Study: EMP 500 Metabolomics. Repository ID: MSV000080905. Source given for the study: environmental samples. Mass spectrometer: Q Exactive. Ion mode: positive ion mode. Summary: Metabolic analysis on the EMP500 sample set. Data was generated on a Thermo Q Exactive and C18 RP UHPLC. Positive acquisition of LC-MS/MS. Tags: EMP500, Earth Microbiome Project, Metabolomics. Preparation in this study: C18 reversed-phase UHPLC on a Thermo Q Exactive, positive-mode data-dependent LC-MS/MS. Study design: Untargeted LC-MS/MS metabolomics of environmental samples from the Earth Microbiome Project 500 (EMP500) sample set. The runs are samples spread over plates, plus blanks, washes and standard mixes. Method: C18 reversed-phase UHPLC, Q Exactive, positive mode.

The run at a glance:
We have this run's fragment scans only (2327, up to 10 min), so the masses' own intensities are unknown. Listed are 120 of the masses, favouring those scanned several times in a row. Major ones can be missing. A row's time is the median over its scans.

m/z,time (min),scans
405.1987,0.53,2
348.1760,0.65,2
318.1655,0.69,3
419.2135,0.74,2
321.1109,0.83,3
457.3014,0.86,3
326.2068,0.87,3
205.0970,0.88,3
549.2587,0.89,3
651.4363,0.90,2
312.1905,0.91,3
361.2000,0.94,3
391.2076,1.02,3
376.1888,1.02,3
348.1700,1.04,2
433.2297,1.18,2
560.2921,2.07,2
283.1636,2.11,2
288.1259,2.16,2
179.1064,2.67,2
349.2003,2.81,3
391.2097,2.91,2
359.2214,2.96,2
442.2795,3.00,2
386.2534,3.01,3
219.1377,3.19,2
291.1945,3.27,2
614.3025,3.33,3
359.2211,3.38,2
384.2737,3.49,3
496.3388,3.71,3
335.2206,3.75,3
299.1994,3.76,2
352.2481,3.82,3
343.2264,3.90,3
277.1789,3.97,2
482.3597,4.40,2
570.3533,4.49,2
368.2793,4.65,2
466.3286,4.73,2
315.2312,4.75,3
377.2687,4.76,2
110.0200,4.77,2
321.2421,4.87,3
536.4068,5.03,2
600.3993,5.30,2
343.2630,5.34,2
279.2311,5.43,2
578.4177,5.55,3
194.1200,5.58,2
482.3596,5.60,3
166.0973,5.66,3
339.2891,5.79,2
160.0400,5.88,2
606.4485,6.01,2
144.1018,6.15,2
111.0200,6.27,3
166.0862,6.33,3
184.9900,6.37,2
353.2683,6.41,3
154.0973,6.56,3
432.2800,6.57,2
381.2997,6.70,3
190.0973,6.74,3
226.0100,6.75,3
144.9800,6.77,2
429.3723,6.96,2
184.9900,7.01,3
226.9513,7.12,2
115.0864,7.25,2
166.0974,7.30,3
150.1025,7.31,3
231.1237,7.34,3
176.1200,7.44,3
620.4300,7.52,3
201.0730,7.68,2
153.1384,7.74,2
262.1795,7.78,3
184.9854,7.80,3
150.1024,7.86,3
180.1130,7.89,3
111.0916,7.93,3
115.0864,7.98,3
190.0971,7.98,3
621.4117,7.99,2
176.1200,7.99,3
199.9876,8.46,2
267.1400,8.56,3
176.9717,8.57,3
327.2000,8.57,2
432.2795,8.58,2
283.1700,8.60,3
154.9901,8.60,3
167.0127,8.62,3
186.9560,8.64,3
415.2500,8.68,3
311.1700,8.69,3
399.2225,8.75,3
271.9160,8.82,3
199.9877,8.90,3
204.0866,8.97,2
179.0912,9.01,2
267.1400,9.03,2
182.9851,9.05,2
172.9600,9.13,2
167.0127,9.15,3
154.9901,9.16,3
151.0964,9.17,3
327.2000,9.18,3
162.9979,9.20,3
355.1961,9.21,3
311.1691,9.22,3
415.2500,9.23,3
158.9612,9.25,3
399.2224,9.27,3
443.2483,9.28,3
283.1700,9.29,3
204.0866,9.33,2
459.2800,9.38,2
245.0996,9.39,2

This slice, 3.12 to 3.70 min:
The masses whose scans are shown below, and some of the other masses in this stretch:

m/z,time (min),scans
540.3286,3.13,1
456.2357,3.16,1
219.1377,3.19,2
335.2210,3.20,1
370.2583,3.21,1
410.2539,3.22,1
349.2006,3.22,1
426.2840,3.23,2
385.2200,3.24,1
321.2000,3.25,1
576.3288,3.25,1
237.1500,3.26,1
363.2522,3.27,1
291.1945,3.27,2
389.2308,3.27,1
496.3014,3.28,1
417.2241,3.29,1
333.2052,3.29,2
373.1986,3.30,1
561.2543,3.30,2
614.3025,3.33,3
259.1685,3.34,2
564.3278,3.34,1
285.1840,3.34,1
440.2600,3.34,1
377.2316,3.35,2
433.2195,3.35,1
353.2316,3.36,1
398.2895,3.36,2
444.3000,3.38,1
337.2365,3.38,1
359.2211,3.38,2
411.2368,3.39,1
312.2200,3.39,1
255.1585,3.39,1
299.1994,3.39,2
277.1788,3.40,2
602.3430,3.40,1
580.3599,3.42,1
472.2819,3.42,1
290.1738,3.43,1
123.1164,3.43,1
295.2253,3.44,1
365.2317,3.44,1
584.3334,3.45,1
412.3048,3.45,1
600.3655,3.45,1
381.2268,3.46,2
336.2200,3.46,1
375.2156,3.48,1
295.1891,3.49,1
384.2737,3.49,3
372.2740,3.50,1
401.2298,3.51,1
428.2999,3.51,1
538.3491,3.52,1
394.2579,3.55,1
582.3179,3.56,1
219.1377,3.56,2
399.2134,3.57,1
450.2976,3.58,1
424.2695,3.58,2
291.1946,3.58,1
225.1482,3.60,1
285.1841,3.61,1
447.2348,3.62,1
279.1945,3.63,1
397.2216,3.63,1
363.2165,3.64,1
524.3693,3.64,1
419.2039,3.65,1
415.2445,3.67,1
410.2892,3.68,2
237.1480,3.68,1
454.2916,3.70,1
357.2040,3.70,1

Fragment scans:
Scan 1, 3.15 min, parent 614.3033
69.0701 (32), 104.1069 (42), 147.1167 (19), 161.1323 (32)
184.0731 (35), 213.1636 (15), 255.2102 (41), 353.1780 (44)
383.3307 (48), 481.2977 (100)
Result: Low-mass fragments fit 161.1323 C12H17+, 147.1167 C11H15+, 104.1069 C5H14NO+, 69.0701 C5H9+. Often a marker: 104.1069 (choline); isomers are possible.

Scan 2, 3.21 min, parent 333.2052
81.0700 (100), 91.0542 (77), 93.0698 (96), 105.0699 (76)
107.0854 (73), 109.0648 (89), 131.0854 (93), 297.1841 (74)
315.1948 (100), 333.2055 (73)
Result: Ion formula C20H29O4+; adduct and structure open. Confidence 1.00.
Peak assignments:
  m/z 333.2055 C20H29O4+ (precursor)
  m/z 315.1948 C20H27O3+
  m/z 297.1841 C20H25O2+
  m/z 131.0854 C10H11+
  m/z 109.0648 C7H9O+
  m/z 107.0854 C8H11+
  m/z 105.0699 C8H9+
  m/z 93.0698 C7H9+
  m/z 91.0542 C7H7+
  m/z 81.0700 C6H9+

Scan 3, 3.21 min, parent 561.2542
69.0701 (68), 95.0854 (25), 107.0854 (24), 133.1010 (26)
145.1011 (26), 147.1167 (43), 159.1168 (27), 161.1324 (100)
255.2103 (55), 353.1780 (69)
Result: Ion formula probably C27H45O8S2+. Confidence 0.74. Class: Steroids and steroid derivatives.
Peak assignments:
  m/z 353.1780 C19H29O4S+
  m/z 255.2103 C19H27+
  m/z 161.1324 C12H17+
  m/z 159.1168 C12H15+
  m/z 147.1167 C11H15+
  m/z 145.1011 C11H13+
  m/z 133.1010 C10H13+
  m/z 107.0854 C8H11+
  m/z 95.0854 C7H11+
  m/z 69.0701 C5H9+

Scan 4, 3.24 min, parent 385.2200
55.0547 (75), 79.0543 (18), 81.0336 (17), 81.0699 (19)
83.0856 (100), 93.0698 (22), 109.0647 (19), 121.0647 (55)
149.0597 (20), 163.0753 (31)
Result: Ion formula probably C20H33O7+. Confidence 0.81.
Peak assignments:
  m/z 163.0753 C10H11O2+
  m/z 149.0597 C9H9O2+
  m/z 121.0647 C8H9O+
  m/z 109.0647 C7H9O+
  m/z 93.0698 C7H9+
  m/z 83.0856 C6H11+
  m/z 81.0699 C6H9+
  m/z 81.0336 C5H5O+
  m/z 79.0543 C6H7+
  m/z 55.0547 C4H7+

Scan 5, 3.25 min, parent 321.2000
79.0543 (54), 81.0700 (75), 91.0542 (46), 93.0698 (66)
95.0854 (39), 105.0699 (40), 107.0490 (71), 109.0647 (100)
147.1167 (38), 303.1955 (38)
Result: Low-mass fragments fit 147.1167 C11H15+, 105.0699 C8H9+, 95.0854 C7H11+, 93.0698 C7H9+, 91.0542 C7H7+, 81.0700 C6H9+, 79.0543 C6H7+. Often a marker: 91.0542 (benzyl or tropylium); isomers are possible. Tentative formulas, best first: C14H29N2O6+, score 0.10.

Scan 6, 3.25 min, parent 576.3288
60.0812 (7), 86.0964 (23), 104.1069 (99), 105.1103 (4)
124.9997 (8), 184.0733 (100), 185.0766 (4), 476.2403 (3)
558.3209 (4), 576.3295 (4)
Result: Ion C28H51NO9P+, likely [M+H]+ of C28H50NO9P; structure open. Confidence 0.98. Class: Glycerophospholipids.
Peak assignments:
  m/z 576.3295 C28H51NO9P+ (precursor)
  m/z 558.3209 C28H49NO8P+
  m/z 184.0733 C5H15NO4P+
  m/z 124.9997 C2H6O4P+
  m/z 104.1069 C5H14NO+
  m/z 86.0964 C5H12N+
  m/z 60.0812 C3H10N+

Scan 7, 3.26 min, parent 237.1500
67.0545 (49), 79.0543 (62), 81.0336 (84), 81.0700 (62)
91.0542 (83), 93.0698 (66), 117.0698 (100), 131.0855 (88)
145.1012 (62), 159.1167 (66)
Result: Low-mass fragments fit 159.1167 C12H15+, 145.1012 C11H13+, 131.0855 C10H11+, 117.0698 C9H9+, 93.0698 C7H9+, 91.0542 C7H7+, 81.0700 C6H9+, 81.0336 C5H5O+, 79.0543 C6H7+, 67.0545 C5H7+. Often a marker: 91.0542 (benzyl or tropylium); isomers are possible.

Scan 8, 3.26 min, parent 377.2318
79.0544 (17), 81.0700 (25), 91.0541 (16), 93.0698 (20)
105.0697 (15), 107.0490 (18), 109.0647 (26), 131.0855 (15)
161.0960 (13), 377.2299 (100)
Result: Ion formula C22H33O5+; adduct and structure open. Confidence 0.92.
Peak assignments:
  m/z 377.2299 C22H33O5+ (precursor)
  m/z 161.0960 C11H13O+
  m/z 131.0855 C10H11+
  m/z 109.0647 C7H9O+
  m/z 107.0490 C7H7O+
  m/z 105.0697 C8H9+
  m/z 93.0698 C7H9+
  m/z 91.0541 C7H7+
  m/z 81.0700 C6H9+
  m/z 79.0544 C6H7+

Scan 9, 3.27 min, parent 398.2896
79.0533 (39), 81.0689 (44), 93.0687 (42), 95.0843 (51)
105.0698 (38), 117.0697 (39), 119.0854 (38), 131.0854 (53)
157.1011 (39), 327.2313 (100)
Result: Tentatively CCC(O)C=CC1C(O)CC(O)C1CC=CCC=CCCCCCC(=O)O or a related isomer (C22H36O5, [M+NH4]+). Confidence 0.50.
Peak assignments:
  m/z 327.2313 C22H31O2+
  m/z 157.1011 C12H13+
  m/z 131.0854 C10H11+
  m/z 119.0854 C9H11+
  m/z 117.0697 C9H9+
  m/z 105.0698 C8H9+
  m/z 81.0689 C6H9+
  m/z 79.0533 C6H7+

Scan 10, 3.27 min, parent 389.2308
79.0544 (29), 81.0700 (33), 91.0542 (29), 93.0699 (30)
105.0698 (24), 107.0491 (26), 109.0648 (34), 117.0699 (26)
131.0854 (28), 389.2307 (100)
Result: Ion C21H34NaO5+, likely [M+Na]+ of C21H34O5; structure open. Another ion of the same compound would help confirm this. Confidence 0.74.
Peak assignments:
  m/z 389.2307 C21H34NaO5+ (precursor)
  m/z 131.0854 C10H11+
  m/z 117.0699 C9H9+
  m/z 109.0648 C7H9O+
  m/z 107.0491 C7H7O+
  m/z 105.0698 C8H9+
  m/z 93.0699 C7H9+
  m/z 91.0542 C7H7+
  m/z 81.0700 C6H9+
  m/z 79.0544 C6H7+

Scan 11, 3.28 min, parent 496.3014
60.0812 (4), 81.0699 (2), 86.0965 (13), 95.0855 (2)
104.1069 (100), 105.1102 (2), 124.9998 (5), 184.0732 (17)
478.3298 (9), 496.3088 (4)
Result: Tentatively the lipid LPC 15:1;O (C23H46NO8P, [M+H]+). Confidence 0.83.
Peak assignments:
  m/z 496.3088 C23H47NO8P+ (precursor)
  m/z 184.0732 C5H15NO4P+
  m/z 124.9998 C2H6O4P+
  m/z 104.1069 C5H14NO+
  m/z 86.0965 C5H12N+
  m/z 60.0812 C3H10N+

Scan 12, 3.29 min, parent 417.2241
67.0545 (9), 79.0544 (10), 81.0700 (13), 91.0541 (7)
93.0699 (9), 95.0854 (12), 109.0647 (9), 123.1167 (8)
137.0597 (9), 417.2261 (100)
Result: Ion C22H34NaO6+, likely [M+Na]+ of C22H34O6; structure open. Confidence 0.97.
Peak assignments:
  m/z 417.2261 C22H34NaO6+ (precursor)
  m/z 137.0597 C8H9O2+
  m/z 123.1167 C9H15+
  m/z 109.0647 C7H9O+
  m/z 95.0854 C7H11+
  m/z 93.0699 C7H9+
  m/z 91.0541 C7H7+
  m/z 81.0700 C6H9+
  m/z 79.0544 C6H7+
  m/z 67.0545 C5H7+

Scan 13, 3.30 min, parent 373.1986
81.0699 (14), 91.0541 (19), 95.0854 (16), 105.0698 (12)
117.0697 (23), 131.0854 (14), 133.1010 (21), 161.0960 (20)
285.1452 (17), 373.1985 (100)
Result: Ion C20H30NaO5+, likely [M+Na]+ of C20H30O5; structure open. A better scan would help confirm this. Confidence 0.92.
Peak assignments:
  m/z 373.1985 C20H30NaO5+ (precursor)
  m/z 285.1452 C16H22NaO3+
  m/z 161.0960 C11H13O+
  m/z 133.1010 C10H13+
  m/z 131.0854 C10H11+
  m/z 117.0697 C9H9+
  m/z 105.0698 C8H9+
  m/z 95.0854 C7H11+
  m/z 91.0541 C7H7+
  m/z 81.0699 C6H9+

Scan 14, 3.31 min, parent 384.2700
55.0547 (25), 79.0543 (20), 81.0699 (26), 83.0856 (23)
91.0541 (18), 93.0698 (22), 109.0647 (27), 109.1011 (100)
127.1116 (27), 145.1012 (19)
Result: Ion formula probably C19H39NNaO5+. Another ion of the same compound would help confirm this. Confidence 0.54.
Peak assignments:
  m/z 145.1012 C11H13+
  m/z 127.1116 C8H15O+
  m/z 109.1011 C8H13+
  m/z 109.0647 C7H9O+
  m/z 93.0698 C7H9+
  m/z 91.0541 C7H7+
  m/z 83.0856 C6H11+
  m/z 81.0699 C6H9+
  m/z 79.0543 C6H7+
  m/z 55.0547 C4H7+

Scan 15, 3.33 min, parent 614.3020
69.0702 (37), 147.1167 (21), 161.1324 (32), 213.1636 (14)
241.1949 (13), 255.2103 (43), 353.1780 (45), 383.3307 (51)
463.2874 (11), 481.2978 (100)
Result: Ion C27H52NO10S2+, likely [M+NH4]+ of C27H48O10S2; structure open. Confidence 0.90. Class: Steroids and steroid derivatives.
Peak assignments:
  m/z 481.2978 C23H45O10+
  m/z 463.2874 C23H43O9+
  m/z 255.2103 C19H27+
  m/z 241.1949 C18H25+
  m/z 213.1636 C16H21+
  m/z 161.1324 C12H17+
  m/z 147.1167 C11H15+
  m/z 69.0702 C5H9+

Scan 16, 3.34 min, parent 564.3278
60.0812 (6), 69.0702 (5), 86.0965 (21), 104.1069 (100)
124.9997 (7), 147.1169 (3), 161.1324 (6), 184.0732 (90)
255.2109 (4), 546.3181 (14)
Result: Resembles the [M+H]+ spectrum of LPC 18:2 (m/z 520.3398); the precursor differs by +CO2. Ion C27H51NO9P+, neutral C27H50NO9P. Probably a carboxyl group added; the site is not known. The link is tentative.
Peak assignments:
  m/z 546.3181 C27H49NO8P+
  m/z 184.0732 C5H15NO4P+
  m/z 124.9997 C2H6O4P+
  m/z 104.1069 C5H14NO+
  m/z 86.0965 C5H12N+

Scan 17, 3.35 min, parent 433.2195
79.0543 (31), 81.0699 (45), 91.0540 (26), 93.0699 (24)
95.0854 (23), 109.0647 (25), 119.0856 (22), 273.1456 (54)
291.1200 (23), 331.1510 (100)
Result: Ion formula probably C22H34NaO7+. Confidence 0.88.
Peak assignments:
  m/z 331.1510 C17H24NaO5+
  m/z 291.1200 C14H20NaO5+
  m/z 273.1456 C15H22NaO3+
  m/z 119.0856 C9H11+
  m/z 109.0647 C7H9O+
  m/z 95.0854 C7H11+
  m/z 93.0699 C7H9+
  m/z 91.0540 C7H7+
  m/z 81.0699 C6H9+
  m/z 79.0543 C6H7+
Possible structures for C22H34O7 [M+Na]+ (probability):
  Forskolin, C=CC1(C)CC(=O)C2(O)C(C)(O1)C(OC(C)=O)C(O)C1C(C)(C)CCC(O)C12C 11%
  something else 89%

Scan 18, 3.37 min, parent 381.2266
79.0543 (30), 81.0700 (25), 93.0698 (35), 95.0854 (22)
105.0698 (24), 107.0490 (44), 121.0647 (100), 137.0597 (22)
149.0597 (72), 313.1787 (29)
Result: Ion formula C21H33O6+; adduct and structure open. Confidence 0.99.
Peak assignments:
  m/z 313.1787 C20H25O3+
  m/z 149.0597 C9H9O2+
  m/z 137.0597 C8H9O2+
  m/z 121.0647 C8H9O+
  m/z 107.0490 C7H7O+
  m/z 105.0698 C8H9+
  m/z 95.0854 C7H11+
  m/z 93.0698 C7H9+
  m/z 81.0700 C6H9+
  m/z 79.0543 C6H7+

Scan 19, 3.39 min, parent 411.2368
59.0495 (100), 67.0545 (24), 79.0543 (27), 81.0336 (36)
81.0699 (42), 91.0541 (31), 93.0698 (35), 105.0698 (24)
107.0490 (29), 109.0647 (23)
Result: Ion C22H35O7+, likely [M+H]+ of C22H34O7; structure open. Confidence 0.86.
Peak assignments:
  m/z 109.0647 C7H9O+
  m/z 107.0490 C7H7O+
  m/z 105.0698 C8H9+
  m/z 93.0698 C7H9+
  m/z 91.0541 C7H7+
  m/z 81.0699 C6H9+
  m/z 81.0336 C5H5O+
  m/z 79.0543 C6H7+
  m/z 67.0545 C5H7+
  m/z 59.0495 C3H7O+
Possible structures for C22H34O7 [M+H]+ (probability):
  Forskolin, C=CC1(C)CC(=O)C2(O)C(C)(O1)C(OC(C)=O)C(O)C1C(C)(C)CCC(O)C12C 18%
  something else 82%

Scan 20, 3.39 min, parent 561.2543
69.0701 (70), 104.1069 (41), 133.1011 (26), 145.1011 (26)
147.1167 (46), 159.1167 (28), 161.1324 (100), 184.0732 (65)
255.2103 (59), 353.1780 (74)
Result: Elutes with scan 15, and together they fit one molecule, C27H48O10S2, as [M+NH4]+ there and [M+H-2H2O]+ here. From this scan alone: Low-mass fragments fit 161.1324 C12H17+, 159.1167 C12H15+, 147.1167 C11H15+, 145.1011 C11H13+, 133.1011 C10H13+, 104.1069 C5H14NO+, 69.0701 C5H9+. Often a marker: 104.1069 (choline); isomers are possible.

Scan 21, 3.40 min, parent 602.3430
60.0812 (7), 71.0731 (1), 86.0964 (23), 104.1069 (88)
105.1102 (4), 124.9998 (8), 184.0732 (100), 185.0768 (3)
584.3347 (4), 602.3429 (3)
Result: Ion formula C28H54NNaO9P+; adduct and structure open. Confidence 0.97. Class: Glycerophospholipids. Another ion of the same compound would help confirm this.
Peak assignments:
  m/z 602.3429 C28H54NNaO9P+ (precursor)
  m/z 104.1069 C5H14NO+
  m/z 86.0964 C5H12N+
  m/z 60.0812 C3H10N+

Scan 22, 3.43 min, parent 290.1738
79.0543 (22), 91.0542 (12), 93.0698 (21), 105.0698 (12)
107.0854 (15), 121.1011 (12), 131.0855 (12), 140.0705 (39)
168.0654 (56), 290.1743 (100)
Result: Ion formula C17H24NO3+; adduct and structure open. Confidence 0.94.
Peak assignments:
  m/z 290.1743 C17H24NO3+ (precursor)
  m/z 168.0654 C8H10NO3+
  m/z 140.0705 C7H10NO2+
  m/z 131.0855 C10H11+
  m/z 121.1011 C9H13+
  m/z 107.0854 C8H11+
  m/z 105.0698 C8H9+
  m/z 93.0698 C7H9+
  m/z 91.0542 C7H7+
  m/z 79.0543 C6H7+

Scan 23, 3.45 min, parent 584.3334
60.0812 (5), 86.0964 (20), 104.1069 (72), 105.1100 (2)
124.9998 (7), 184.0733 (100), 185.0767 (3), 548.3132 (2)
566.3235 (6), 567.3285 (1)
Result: Tentatively the lipid LPC 22:6;O (C30H50NO8P, [M+H]+). Confidence 0.59.
Peak assignments:
  m/z 566.3235 C30H49NO7P+
  m/z 184.0733 C5H15NO4P+
  m/z 124.9998 C2H6O4P+
  m/z 104.1069 C5H14NO+
  m/z 86.0964 C5H12N+
  m/z 60.0812 C3H10N+

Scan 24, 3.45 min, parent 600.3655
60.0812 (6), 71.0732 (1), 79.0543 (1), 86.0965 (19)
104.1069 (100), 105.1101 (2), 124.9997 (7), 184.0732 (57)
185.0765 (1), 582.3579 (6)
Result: Best formula C31H54NO8P as [M+H]+; not identified further.
Peak assignments:
  m/z 582.3579 C31H53NO7P+
  m/z 184.0732 C5H15NO4P+
  m/z 124.9997 C2H6O4P+
  m/z 104.1069 C5H14NO+
  m/z 86.0965 C5H12N+
  m/z 60.0812 C3H10N+

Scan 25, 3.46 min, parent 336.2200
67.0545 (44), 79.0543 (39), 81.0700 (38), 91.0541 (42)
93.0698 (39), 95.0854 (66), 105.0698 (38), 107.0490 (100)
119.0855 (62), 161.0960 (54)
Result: Tentative formulas, best first: C16H34NO4S+, score 0.81. If right, neutral C16H33NO4S, [M+H]+. Assuming C16H34NO4S+: assigned ions: 161.0960 C11H13O+, 119.0855 C9H11+, 107.0490 C7H7O+, 105.0698 C8H9+, 95.0854 C7H11+, 93.0698 C7H9+, 91.0541 C7H7+, 81.0700 C6H9+, 79.0543 C6H7+, 67.0545 C5H7+.

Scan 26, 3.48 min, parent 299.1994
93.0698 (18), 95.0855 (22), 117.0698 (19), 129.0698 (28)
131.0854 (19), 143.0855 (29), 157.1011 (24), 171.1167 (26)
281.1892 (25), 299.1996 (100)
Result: Ion formula C20H27O2+; adduct and structure open. Confidence 1.00.
Peak assignments:
  m/z 299.1996 C20H27O2+ (precursor)
  m/z 281.1892 C20H25O+
  m/z 171.1167 C13H15+
  m/z 157.1011 C12H13+
  m/z 143.0855 C11H11+
  m/z 131.0854 C10H11+
  m/z 129.0698 C10H9+
  m/z 117.0698 C9H9+
  m/z 95.0855 C7H11+
  m/z 93.0698 C7H9+

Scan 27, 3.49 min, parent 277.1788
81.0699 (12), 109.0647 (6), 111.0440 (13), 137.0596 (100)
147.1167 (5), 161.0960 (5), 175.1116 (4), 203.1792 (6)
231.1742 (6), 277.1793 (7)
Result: Ion formula C17H25O3+; adduct and structure open. Confidence 1.00.
Peak assignments:
  m/z 277.1793 C17H25O3+ (precursor)
  m/z 231.1742 C16H23O+
  m/z 203.1792 C15H23+
  m/z 175.1116 C12H15O+
  m/z 161.0960 C11H13O+
  m/z 147.1167 C11H15+
  m/z 137.0596 C8H9O2+
  m/z 111.0440 C6H7O2+
  m/z 109.0647 C7H9O+
  m/z 81.0699 C6H9+

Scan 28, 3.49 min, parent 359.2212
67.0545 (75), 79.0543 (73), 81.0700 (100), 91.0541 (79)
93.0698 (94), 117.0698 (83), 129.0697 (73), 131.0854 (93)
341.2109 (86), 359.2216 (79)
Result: Ion formula C22H31O4+; adduct and structure open. Confidence 1.00.
Peak assignments:
  m/z 359.2216 C22H31O4+ (precursor)
  m/z 341.2109 C22H29O3+
  m/z 131.0854 C10H11+
  m/z 129.0697 C10H9+
  m/z 117.0698 C9H9+
  m/z 93.0698 C7H9+
  m/z 91.0541 C7H7+
  m/z 81.0700 C6H9+
  m/z 79.0543 C6H7+
  m/z 67.0545 C5H7+

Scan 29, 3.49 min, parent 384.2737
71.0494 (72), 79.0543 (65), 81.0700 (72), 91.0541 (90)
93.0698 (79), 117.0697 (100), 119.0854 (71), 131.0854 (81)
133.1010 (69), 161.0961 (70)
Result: Ion C21H38NO5+, likely [M+NH4]+ of C21H34O5; structure open. Confidence 0.95.
Peak assignments:
  m/z 161.0961 C11H13O+
  m/z 133.1010 C10H13+
  m/z 131.0854 C10H11+
  m/z 119.0854 C9H11+
  m/z 117.0697 C9H9+
  m/z 93.0698 C7H9+
  m/z 91.0541 C7H7+
  m/z 81.0700 C6H9+
  m/z 79.0543 C6H7+
  m/z 71.0494 C4H7O+

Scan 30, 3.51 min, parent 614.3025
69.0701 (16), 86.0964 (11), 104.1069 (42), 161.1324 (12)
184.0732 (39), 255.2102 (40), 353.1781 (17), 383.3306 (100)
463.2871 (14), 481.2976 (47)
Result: Low-mass fragments fit 161.1324 C12H17+, 104.1069 C5H14NO+, 86.0964 C5H12N+, 69.0701 C5H9+. Often a marker: 104.1069 (choline); isomers are possible.

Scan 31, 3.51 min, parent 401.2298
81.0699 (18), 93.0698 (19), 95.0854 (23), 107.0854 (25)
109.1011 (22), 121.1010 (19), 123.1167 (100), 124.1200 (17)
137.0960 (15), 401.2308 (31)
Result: Ion C22H34NaO5+, likely [M+Na]+ of C22H34O5; structure open. Confidence 0.94.
Peak assignments:
  m/z 401.2308 C22H34NaO5+ (precursor)
  m/z 137.0960 C9H13O+
  m/z 123.1167 C9H15+
  m/z 121.1010 C9H13+
  m/z 109.1011 C8H13+
  m/z 107.0854 C8H11+
  m/z 95.0854 C7H11+
  m/z 93.0698 C7H9+
  m/z 81.0699 C6H9+

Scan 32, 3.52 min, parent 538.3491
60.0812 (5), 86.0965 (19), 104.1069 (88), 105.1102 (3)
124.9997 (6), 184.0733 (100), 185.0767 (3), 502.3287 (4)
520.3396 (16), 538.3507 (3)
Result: [M+H]+ of LPC 18:1;O, C26H52NO8P. Confidence 0.91.
Peak assignments:
  m/z 538.3507 C26H53NO8P+ (precursor)
  m/z 520.3396 C26H51NO7P+
  m/z 184.0733 C5H15NO4P+
  m/z 124.9997 C2H6O4P+
  m/z 104.1069 C5H14NO+
  m/z 86.0965 C5H12N+
  m/z 60.0812 C3H10N+

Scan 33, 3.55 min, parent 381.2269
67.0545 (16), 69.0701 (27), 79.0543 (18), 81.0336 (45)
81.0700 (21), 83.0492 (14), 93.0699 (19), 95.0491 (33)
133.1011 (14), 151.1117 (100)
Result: Ion C21H33O6+, likely [M+H]+ of C21H32O6; structure open. Confidence 0.82.
Peak assignments:
  m/z 151.1117 C10H15O+
  m/z 133.1011 C10H13+
  m/z 95.0491 C6H7O+
  m/z 93.0699 C7H9+
  m/z 83.0492 C5H7O+
  m/z 81.0700 C6H9+
  m/z 81.0336 C5H5O+
  m/z 79.0543 C6H7+
  m/z 69.0701 C5H9+
  m/z 67.0545 C5H7+

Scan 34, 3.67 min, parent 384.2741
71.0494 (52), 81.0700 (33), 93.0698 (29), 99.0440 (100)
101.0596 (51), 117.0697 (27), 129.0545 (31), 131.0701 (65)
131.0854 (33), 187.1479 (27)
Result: Tentatively the lipid FA 20:4;O3 methyl ester (C21H34O5, [M+NH4]+). Confidence 0.69.
Peak assignments:
  m/z 187.1479 C14H19+
  m/z 131.0854 C10H11+
  m/z 131.0701 C6H11O3+
  m/z 129.0545 C6H9O3+
  m/z 117.0697 C9H9+
  m/z 101.0596 C5H9O2+
  m/z 99.0440 C5H7O2+
  m/z 93.0698 C7H9+
  m/z 81.0700 C6H9+
  m/z 71.0494 C4H7O+

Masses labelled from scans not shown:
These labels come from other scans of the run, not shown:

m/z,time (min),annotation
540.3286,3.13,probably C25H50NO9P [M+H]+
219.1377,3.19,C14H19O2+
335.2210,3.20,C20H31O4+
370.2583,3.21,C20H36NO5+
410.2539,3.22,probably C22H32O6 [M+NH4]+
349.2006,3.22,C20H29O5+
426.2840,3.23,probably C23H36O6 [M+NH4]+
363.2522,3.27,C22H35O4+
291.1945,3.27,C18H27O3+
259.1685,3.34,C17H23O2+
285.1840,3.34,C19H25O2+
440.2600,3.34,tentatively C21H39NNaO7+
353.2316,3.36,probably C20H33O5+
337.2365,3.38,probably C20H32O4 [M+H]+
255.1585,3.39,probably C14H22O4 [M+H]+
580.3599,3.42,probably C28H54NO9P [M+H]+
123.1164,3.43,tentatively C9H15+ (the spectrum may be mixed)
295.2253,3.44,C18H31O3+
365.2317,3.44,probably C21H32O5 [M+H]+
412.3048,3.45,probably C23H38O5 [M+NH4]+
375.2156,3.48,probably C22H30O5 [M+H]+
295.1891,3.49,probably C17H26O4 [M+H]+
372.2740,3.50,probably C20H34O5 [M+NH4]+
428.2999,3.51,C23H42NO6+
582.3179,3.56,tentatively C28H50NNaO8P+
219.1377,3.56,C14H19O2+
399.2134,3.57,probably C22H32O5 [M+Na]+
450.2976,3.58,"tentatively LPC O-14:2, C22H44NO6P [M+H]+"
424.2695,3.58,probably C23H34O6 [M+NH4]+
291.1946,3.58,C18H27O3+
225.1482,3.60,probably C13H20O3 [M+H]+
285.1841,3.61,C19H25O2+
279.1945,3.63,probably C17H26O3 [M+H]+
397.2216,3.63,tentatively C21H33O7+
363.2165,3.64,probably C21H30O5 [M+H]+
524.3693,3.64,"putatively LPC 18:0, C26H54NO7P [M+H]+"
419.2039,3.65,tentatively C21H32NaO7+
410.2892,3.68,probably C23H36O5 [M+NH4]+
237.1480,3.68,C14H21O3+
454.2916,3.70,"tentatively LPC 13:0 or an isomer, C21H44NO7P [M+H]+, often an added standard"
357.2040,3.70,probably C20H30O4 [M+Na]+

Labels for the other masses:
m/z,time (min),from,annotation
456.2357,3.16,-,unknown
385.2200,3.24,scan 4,tentatively C20H33O7+
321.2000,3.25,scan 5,unknown
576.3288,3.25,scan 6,probably C28H50NO9P [M+H]+
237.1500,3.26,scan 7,unknown
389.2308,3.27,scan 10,probably C21H34O5 [M+Na]+
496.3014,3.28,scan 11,"tentatively LPC 15:1;O, C23H46NO8P [M+H]+"
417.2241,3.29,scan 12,probably C22H34O6 [M+Na]+
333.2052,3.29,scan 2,C20H29O4+
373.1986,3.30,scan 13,probably C20H30O5 [M+Na]+
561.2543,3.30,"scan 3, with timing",probably [M+H-2H2O]+ of the molecule that gives 614.3025 (C27H48O10S2)
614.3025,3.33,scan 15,probably C27H48O10S2 [M+NH4]+
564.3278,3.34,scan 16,probably C27H50NO9P [M+H]+
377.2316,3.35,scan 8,C22H33O5+
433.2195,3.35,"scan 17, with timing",probably [M+Na]+ of the molecule that gives 411.2368 (C22H34O7)
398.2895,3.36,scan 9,"tentatively CCC(O)C=CC1C(O)CC(O)C1CC=CCC=CCCCCCC(=O)O or an isomer, C22H36O5 [M+NH4]+"
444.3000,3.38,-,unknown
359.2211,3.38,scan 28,C22H31O4+
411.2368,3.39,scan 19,probably C22H34O7 [M+H]+
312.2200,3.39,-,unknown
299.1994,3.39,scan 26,C20H27O2+
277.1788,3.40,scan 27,C17H25O3+
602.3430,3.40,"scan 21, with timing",probably [M+Na]+ of the molecule that gives 580.3599 (C28H54NO9P)
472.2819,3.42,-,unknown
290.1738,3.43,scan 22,C17H24NO3+
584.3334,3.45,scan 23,"tentatively LPC 22:6;O, C30H50NO8P [M+H]+"
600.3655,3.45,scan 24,probably C31H54NO8P [M+H]+
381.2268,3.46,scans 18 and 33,probably C21H32O6 [M+H]+
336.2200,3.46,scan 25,unknown
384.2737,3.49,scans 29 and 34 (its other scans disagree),"tentatively FA 20:4;O3 methyl ester, C21H34O5 [M+NH4]+"
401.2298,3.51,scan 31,probably C22H34O5 [M+Na]+
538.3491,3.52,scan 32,"LPC 18:1;O, C26H52NO8P [M+H]+"
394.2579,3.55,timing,probably [M+NH4]+ of the molecule that gives 399.2134 (C22H32O5)
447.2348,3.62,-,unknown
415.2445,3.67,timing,probably [M+Na]+ of the molecule that gives 410.2892 (C23H36O5)

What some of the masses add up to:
- At 3.33 min, 2 masses probably come from one molecule, C27H48O10S2: 614.3025 [M+NH4]+ and 561.2543 [M+H-2H2O]+.
- At 3.39 min, 2 masses probably come from one molecule, C22H34O7: 411.2368 [M+H]+ and 433.2195 [M+Na]+.
- At 3.42 min, 2 masses probably come from one molecule, C28H54NO9P: 580.3599 [M+H]+ and 602.3430 [M+Na]+.
- At 3.57 min, 2 masses probably come from one molecule, C22H32O5: 399.2134 [M+Na]+ and 394.2579 [M+NH4]+.
- At 3.68 min, 2 masses probably come from one molecule, C23H36O5: 410.2892 [M+NH4]+ and 415.2445 [M+Na]+.